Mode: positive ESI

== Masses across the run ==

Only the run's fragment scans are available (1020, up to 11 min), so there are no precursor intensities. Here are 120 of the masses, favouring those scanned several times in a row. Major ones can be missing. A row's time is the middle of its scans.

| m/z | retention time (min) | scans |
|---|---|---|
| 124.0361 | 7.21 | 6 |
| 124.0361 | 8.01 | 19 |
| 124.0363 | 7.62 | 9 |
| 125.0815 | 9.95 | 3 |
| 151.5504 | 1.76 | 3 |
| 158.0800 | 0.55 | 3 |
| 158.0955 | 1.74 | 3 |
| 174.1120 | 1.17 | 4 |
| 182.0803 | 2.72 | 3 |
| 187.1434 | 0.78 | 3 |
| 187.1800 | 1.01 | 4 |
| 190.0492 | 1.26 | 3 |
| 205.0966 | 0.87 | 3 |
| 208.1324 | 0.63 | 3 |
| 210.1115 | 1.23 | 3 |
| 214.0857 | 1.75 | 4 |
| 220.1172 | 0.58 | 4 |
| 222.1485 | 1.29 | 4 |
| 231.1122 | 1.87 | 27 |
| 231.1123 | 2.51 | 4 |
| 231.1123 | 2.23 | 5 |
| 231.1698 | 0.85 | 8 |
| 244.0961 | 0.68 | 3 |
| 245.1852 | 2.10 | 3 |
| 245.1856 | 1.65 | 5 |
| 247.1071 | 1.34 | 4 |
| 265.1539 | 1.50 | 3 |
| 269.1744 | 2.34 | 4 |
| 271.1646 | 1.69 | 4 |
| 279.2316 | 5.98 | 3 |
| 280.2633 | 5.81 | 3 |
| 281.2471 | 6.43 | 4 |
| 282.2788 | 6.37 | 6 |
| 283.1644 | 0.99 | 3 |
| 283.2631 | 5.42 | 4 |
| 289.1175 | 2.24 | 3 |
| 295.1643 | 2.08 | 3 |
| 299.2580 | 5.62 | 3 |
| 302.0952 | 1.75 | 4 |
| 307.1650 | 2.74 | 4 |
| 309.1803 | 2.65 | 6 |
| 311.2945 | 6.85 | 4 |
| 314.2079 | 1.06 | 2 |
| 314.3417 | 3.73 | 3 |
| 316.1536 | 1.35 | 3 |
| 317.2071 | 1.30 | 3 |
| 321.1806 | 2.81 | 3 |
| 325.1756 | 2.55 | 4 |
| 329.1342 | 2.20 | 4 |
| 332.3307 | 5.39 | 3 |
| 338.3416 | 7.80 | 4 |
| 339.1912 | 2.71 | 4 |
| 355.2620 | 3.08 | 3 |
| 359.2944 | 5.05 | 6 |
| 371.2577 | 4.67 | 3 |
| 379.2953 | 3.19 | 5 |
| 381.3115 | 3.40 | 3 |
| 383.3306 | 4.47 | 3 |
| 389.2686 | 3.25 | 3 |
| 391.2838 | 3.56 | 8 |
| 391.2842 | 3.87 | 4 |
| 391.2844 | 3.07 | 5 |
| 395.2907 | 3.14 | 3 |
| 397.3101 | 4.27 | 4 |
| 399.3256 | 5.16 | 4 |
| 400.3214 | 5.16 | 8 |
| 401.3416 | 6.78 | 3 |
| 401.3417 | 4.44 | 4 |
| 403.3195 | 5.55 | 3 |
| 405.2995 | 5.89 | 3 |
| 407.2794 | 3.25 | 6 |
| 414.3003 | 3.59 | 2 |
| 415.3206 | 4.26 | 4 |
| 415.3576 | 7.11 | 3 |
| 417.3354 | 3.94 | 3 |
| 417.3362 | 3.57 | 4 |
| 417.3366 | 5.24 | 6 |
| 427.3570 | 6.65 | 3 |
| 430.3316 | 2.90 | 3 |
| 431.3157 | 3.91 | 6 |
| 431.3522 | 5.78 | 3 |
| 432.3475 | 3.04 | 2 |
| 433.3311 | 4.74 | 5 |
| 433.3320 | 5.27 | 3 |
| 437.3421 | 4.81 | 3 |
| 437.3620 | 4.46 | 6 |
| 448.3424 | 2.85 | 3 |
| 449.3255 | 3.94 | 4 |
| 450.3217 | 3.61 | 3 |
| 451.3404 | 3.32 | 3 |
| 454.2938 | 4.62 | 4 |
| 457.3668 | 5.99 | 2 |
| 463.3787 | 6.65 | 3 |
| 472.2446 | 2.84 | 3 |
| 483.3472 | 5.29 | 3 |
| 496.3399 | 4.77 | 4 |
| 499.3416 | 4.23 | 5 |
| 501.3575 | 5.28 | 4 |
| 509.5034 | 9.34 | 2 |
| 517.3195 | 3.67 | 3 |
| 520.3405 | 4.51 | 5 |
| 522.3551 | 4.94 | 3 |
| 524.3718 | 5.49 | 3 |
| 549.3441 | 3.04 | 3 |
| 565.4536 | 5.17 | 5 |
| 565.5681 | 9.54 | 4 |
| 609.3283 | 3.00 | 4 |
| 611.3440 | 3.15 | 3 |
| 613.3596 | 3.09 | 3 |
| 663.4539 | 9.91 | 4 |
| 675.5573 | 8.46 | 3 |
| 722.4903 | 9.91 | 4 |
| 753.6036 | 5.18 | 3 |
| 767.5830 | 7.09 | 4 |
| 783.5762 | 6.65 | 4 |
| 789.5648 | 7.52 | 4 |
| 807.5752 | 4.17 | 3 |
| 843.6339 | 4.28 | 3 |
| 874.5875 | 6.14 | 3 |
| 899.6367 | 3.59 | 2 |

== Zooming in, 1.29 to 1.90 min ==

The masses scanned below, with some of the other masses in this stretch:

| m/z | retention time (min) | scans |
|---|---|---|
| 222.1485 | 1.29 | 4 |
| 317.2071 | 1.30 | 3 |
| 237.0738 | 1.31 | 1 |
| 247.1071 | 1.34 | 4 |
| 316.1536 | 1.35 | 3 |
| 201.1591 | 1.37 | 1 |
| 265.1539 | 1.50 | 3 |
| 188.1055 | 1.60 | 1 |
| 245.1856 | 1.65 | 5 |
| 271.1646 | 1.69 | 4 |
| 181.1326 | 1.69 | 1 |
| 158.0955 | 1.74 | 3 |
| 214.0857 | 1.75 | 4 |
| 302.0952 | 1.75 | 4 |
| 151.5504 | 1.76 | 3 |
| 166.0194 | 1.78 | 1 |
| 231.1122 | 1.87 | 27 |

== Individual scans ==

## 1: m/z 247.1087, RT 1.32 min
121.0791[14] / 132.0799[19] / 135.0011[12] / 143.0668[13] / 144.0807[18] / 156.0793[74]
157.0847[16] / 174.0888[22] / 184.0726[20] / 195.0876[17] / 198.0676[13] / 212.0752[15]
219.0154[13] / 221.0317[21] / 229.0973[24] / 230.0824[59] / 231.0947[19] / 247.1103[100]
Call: Precursor loses NH3 to 230.0824, H2O to 229.0973. By mass alone: 144.0807 C10H10N+, 132.0799 C9H10N+. No confident formula. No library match.

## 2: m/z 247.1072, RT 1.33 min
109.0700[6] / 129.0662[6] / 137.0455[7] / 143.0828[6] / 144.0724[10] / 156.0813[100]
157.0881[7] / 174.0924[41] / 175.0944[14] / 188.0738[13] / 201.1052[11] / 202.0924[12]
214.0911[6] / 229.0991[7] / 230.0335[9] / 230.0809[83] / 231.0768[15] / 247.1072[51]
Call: The ion is C13H15N2O3+.

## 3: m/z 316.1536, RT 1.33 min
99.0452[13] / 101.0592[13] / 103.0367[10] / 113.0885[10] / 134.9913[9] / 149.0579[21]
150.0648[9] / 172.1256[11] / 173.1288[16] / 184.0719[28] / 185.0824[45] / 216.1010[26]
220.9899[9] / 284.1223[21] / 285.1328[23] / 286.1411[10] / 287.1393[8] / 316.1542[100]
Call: Precursor loses CH2O to 286.1411. No confident formula. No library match.

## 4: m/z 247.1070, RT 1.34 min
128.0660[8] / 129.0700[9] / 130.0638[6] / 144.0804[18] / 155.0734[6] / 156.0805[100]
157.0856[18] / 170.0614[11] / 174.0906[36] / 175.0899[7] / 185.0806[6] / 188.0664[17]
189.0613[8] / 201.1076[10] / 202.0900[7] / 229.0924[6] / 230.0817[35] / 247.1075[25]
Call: The ion is C13H15N2O3+. A better scan would help confirm this. (p = 0.97).
Peak assignments:
- 247.1075 = C13H15N2O3+ (precursor)
- 230.0817 = C13H12NO3+ (NH3 lost)
- 174.0906 = C11H12NO+ (C2H3NO2 lost)
- 156.0805 = C11H10N+ (C2H5NO3 lost)
- 144.0804 = C10H10N+
- 130.0638 = C9H8N+
- 129.0700 = C10H9+

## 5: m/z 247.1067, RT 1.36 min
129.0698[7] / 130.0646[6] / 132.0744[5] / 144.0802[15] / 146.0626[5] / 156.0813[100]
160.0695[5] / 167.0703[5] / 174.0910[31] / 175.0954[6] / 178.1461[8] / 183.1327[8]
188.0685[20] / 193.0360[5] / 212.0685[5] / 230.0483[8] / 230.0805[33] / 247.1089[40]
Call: Tentative composition C13H15N2O3+.

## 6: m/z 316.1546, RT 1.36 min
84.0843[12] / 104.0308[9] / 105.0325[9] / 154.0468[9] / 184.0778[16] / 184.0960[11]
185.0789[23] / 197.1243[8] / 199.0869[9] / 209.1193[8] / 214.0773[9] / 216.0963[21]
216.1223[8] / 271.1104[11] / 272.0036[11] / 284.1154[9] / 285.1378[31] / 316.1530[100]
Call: Tentative composition C18H22NO4+. A better scan would help confirm this.

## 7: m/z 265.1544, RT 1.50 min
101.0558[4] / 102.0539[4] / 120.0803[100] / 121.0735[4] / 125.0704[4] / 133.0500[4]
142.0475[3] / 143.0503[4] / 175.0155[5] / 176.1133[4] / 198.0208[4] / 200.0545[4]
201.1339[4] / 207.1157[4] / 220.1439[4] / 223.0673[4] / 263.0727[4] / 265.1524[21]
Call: The ion is C14H21N2O3+. (p = 0.90).
Peak assignments:
- 265.1524 = C14H21N2O3+ (precursor)
- 120.0803 = C8H10N+

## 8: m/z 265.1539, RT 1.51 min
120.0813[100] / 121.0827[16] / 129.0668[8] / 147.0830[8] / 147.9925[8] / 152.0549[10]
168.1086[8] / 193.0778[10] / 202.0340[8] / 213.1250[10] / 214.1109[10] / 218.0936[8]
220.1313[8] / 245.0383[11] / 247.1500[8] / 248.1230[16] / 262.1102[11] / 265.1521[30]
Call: [M+H]+ of C14H20N2O3; a weak lead is Phenylalanylvaline, CC(C)C(NC(=O)C(N)Cc1ccccc1)C(=O)O or something close to it. (p = 0.56).
Chance of each structure for C14H20N2O3 [M+H]+:
- Phenylalanylvaline, CC(C)C(NC(=O)C(N)Cc1ccccc1)C(=O)O 0.23
- not listed 0.77
Peak assignments:
- 265.1521 = C14H21N2O3+ (precursor)
- 220.1313 = C13H18NO2+ (CH3NO lost)
- 120.0813 = C8H10N+

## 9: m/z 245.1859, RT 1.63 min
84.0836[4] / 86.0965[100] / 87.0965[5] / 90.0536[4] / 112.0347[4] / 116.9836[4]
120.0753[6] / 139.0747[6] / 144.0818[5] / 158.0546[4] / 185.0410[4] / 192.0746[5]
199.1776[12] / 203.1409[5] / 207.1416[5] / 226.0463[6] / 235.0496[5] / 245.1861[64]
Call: Likely formula C12H24N2O3 ([M+H]+, ion C12H25N2O3+). (p = 0.93). Class: Carboxylic acids and derivatives.
Chance of each structure for C12H24N2O3 [M+H]+:
- Leucylleucine, CC(C)CC(N)C(=O)NC(CC(C)C)C(=O)O 0.19
- H-Leu-Ile-OH, CCC(C)C(NC(=O)C(N)CC(C)C)C(=O)O 0.10
- H-Ile-Leu-OH, CCC(C)C(N)C(=O)NC(CC(C)C)C(=O)O 0.05
- Isoleucylisoleucine, CCC(C)C(N)C(=O)NC(C(=O)O)C(C)CC 0.03
- not listed 0.63
Peak assignments:
- 245.1861 = C12H25N2O3+ (precursor)
- 86.0965 = C5H12N+

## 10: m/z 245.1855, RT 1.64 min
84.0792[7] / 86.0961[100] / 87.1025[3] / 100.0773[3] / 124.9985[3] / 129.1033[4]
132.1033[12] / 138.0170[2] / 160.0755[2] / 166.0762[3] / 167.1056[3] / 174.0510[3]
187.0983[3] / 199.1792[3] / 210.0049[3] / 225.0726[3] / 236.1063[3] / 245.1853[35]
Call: Likely formula C12H24N2O3 ([M+H]+, ion C12H25N2O3+). (p = 0.86). Class: Carboxylic acids and derivatives. A better scan would help confirm this.
Chance of each structure for C12H24N2O3 [M+H]+:
- Leucylleucine, CC(C)CC(N)C(=O)NC(CC(C)C)C(=O)O 0.09
- H-Leu-Ile-OH, CCC(C)C(NC(=O)C(N)CC(C)C)C(=O)O 0.05
- H-Ile-Leu-OH, CCC(C)C(N)C(=O)NC(CC(C)C)C(=O)O 0.03
- not listed 0.83
Peak assignments:
- 245.1853 = C12H25N2O3+ (precursor)
- 86.0961 = C5H12N+

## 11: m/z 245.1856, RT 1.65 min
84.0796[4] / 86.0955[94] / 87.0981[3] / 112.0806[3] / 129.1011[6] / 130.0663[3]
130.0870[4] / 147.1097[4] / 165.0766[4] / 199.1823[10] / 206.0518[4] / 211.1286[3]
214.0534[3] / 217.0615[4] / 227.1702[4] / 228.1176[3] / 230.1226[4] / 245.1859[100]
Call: Likely formula C12H24N2O3 ([M+H]+, ion C12H25N2O3+). (p = 0.96). Class: Carboxylic acids and derivatives.
Chance of each structure for C12H24N2O3 [M+H]+:
- Leucylleucine, CC(C)CC(N)C(=O)NC(CC(C)C)C(=O)O 0.10
- H-Leu-Ile-OH, CCC(C)C(NC(=O)C(N)CC(C)C)C(=O)O 0.08
- H-Ile-Leu-OH, CCC(C)C(N)C(=O)NC(CC(C)C)C(=O)O 0.05
- not listed 0.77
Peak assignments:
- 245.1859 = C12H25N2O3+ (precursor)
- 129.1011 = C6H13N2O+
- 86.0955 = C5H12N+
- 84.0796 = C5H10N+

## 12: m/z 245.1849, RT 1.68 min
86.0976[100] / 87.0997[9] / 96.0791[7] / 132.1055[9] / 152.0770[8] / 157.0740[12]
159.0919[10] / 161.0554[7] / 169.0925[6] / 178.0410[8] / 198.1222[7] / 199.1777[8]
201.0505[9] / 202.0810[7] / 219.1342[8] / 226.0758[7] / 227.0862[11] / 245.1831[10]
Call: The ion is C12H25N2O3+. A better scan would help confirm this.

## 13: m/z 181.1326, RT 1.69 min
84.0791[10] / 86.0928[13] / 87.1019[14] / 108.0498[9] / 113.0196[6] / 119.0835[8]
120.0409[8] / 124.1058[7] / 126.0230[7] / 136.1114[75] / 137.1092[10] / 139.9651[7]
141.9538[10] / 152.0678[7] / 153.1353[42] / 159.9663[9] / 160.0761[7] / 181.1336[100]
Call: Precursor loses CH3NO to 136.1114. By mass alone: 136.1114 C9H14N+. No confident formula. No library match.

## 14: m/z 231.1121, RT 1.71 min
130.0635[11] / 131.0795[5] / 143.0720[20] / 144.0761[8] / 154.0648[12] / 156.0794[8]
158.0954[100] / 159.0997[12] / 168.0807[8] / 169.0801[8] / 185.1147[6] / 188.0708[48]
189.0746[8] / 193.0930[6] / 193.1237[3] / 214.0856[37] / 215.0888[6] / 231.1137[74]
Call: Precursor loses NH3 to 214.0856. Ranked ion formulas (unconfirmed): C13H15N2O2+ 0.97. Top candidate: [M+H]+ of C13H14N2O2. Assuming C13H15N2O2+: peaks explained: 214.0856 C13H12NO2+, 188.0708 C11H10NO2+, 168.0807 C12H10N+, 158.0954 C11H12N+, 156.0794 C11H10N+, 154.0648 C11H8N+. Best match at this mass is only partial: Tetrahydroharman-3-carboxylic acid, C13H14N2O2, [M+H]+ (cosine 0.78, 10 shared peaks).

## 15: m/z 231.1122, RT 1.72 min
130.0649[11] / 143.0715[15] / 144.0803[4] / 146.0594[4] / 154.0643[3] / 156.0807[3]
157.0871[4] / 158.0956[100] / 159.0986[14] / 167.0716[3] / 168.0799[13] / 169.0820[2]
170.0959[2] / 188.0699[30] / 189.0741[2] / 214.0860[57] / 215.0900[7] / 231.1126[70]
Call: Tetrahydroharman-3-carboxylic acid, C13H14N2O2, [M+H]+, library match (level 2). SMILES CC1NC(C(=O)O)Cc2c1[nH]c1ccccc21. (Harmala alkaloids).
Peak assignments:
- 231.1126 = C13H15N2O2+ (precursor)
- 214.0860 = C13H12NO2+ (NH3 lost)
- 188.0699 = C11H10NO2+ (C2H5N lost)
- 170.0959 = C12H12N+ (CH3NO2 lost)
- 168.0799 = C12H10N+ (CH5NO2 lost)
- 158.0956 = C11H12N+ (C2H3NO2 lost)
- 154.0643 = C11H8N+ (C2H7NO2 lost)
- 146.0594 = C9H8NO+ (C4H7NO lost)
- 144.0803 = C10H10N+ (C3H5NO2 lost)
- 143.0715 = C10H9N+•
- 130.0649 = C9H8N+ indolylmethyl (quinolinium)

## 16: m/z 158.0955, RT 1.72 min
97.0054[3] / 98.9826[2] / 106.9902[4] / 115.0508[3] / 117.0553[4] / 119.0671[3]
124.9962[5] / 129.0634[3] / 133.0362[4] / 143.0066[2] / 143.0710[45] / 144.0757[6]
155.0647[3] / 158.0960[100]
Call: The ion is C11H12N+. A better scan would help confirm this.

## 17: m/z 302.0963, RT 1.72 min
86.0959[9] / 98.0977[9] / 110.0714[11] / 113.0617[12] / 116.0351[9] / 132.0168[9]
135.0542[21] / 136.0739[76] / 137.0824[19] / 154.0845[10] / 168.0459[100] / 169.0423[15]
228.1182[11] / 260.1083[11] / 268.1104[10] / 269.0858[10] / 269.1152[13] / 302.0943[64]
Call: By mass alone: 86.0959 C5H12N+. No confident formula. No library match.

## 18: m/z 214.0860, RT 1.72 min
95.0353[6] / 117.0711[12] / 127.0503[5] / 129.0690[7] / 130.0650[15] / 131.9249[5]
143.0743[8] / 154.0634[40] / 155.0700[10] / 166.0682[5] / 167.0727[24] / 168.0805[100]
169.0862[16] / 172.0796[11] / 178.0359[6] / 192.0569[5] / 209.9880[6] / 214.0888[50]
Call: Likely formula C13H11NO2 ([M+H]+, ion C13H12NO2+). A better scan would help confirm this. (p = 0.74).
Peak assignments:
- 168.0805 = C12H10N+ (CH2O2 lost)
- 167.0727 = C12H9N+•
- 130.0650 = C9H8N+ (C4H4O2 lost)
- 129.0690 = C10H9+ (C3H3NO2 lost)

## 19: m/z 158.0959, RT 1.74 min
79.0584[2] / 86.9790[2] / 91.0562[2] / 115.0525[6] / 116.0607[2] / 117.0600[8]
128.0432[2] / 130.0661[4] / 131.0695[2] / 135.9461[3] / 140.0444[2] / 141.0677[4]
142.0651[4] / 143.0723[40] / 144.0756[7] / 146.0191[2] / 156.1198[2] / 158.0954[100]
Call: Likely formula C11H11N ([M+H]+, ion C11H12N+). A better scan would help confirm this. (p = 0.89).
Peak assignments:
- 158.0954 = C11H12N+ (precursor)
- 143.0723 = C10H9N+•
- 142.0651 = C10H8N+ (CH4 lost)

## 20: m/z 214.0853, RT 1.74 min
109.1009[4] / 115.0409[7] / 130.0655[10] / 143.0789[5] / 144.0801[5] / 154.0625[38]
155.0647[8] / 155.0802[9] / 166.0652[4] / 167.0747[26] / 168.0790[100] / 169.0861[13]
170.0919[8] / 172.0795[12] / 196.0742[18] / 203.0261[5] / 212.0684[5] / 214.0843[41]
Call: The ion is C13H12NO2+. A better scan would help confirm this.

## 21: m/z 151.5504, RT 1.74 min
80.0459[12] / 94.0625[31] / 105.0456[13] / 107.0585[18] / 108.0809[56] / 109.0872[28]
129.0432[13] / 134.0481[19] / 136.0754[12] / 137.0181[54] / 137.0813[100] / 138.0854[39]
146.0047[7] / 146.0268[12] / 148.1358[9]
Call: No confident formula. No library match.

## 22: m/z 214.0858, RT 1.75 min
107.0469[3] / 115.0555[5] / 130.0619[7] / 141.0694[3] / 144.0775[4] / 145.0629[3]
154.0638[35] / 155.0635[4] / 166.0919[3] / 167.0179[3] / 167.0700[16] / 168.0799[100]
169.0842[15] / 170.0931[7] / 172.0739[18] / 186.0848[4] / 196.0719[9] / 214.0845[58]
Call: Likely formula C13H11NO2 ([M+H]+, ion C13H12NO2+). A better scan would help confirm this. (p = 0.74).
Peak assignments:
- 214.0845 = C13H12NO2+ (precursor)
- 168.0799 = C12H10N+ (CH2O2 lost)
- 154.0638 = C11H8N+ (C2H4O2 lost)

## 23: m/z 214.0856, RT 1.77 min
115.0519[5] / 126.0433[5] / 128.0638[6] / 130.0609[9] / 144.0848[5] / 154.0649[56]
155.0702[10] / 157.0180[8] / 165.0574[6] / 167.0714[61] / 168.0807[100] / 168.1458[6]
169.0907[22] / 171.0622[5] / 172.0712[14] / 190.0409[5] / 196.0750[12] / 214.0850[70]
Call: Likely formula C13H11NO2 ([M+H]+, ion C13H12NO2+). A better scan would help confirm this. (p = 0.74).
Peak assignments:
- 214.0850 = C13H12NO2+ (precursor)
- 196.0750 = C13H10NO+ (H2O lost)
- 168.0807 = C12H10N+ (CH2O2 lost)
- 167.0714 = C12H9N+•
- 154.0649 = C11H8N+ (C2H4O2 lost)

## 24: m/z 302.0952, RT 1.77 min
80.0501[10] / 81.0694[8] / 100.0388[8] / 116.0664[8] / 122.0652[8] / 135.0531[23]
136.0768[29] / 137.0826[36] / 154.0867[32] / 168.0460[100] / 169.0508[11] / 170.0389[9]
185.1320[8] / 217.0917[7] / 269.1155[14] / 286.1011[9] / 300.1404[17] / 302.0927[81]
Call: By mass alone: 100.0388 C4H6NO2+, 81.0694 C6H9+, 80.0501 C5H6N+. No confident formula. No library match.

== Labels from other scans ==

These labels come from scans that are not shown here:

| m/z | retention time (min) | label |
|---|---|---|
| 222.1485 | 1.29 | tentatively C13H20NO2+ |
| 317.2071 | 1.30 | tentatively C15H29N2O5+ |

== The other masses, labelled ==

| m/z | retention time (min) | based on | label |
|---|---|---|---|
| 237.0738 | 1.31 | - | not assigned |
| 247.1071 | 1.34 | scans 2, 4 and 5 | probably C13H15N2O3+ |
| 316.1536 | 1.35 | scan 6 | tentatively C18H22NO4+ |
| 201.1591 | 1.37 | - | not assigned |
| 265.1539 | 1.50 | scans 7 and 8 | tentatively Phenylalanylvaline or an isomer, C14H20N2O3 [M+H]+ |
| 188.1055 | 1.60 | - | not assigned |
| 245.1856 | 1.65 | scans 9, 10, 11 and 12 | probably C12H24N2O3 [M+H]+ |
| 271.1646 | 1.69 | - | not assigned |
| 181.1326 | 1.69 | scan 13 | not assigned |
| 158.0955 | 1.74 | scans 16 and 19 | probably C11H11N [M+H]+ |
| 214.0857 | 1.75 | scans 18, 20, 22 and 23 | probably C13H11NO2 [M+H]+ |
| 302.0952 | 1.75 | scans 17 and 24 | not assigned |
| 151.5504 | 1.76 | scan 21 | not assigned |
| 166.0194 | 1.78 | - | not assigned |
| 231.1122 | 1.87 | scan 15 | putatively Tetrahydroharman-3-carboxylic acid, C13H14N2O2 [M+H]+ |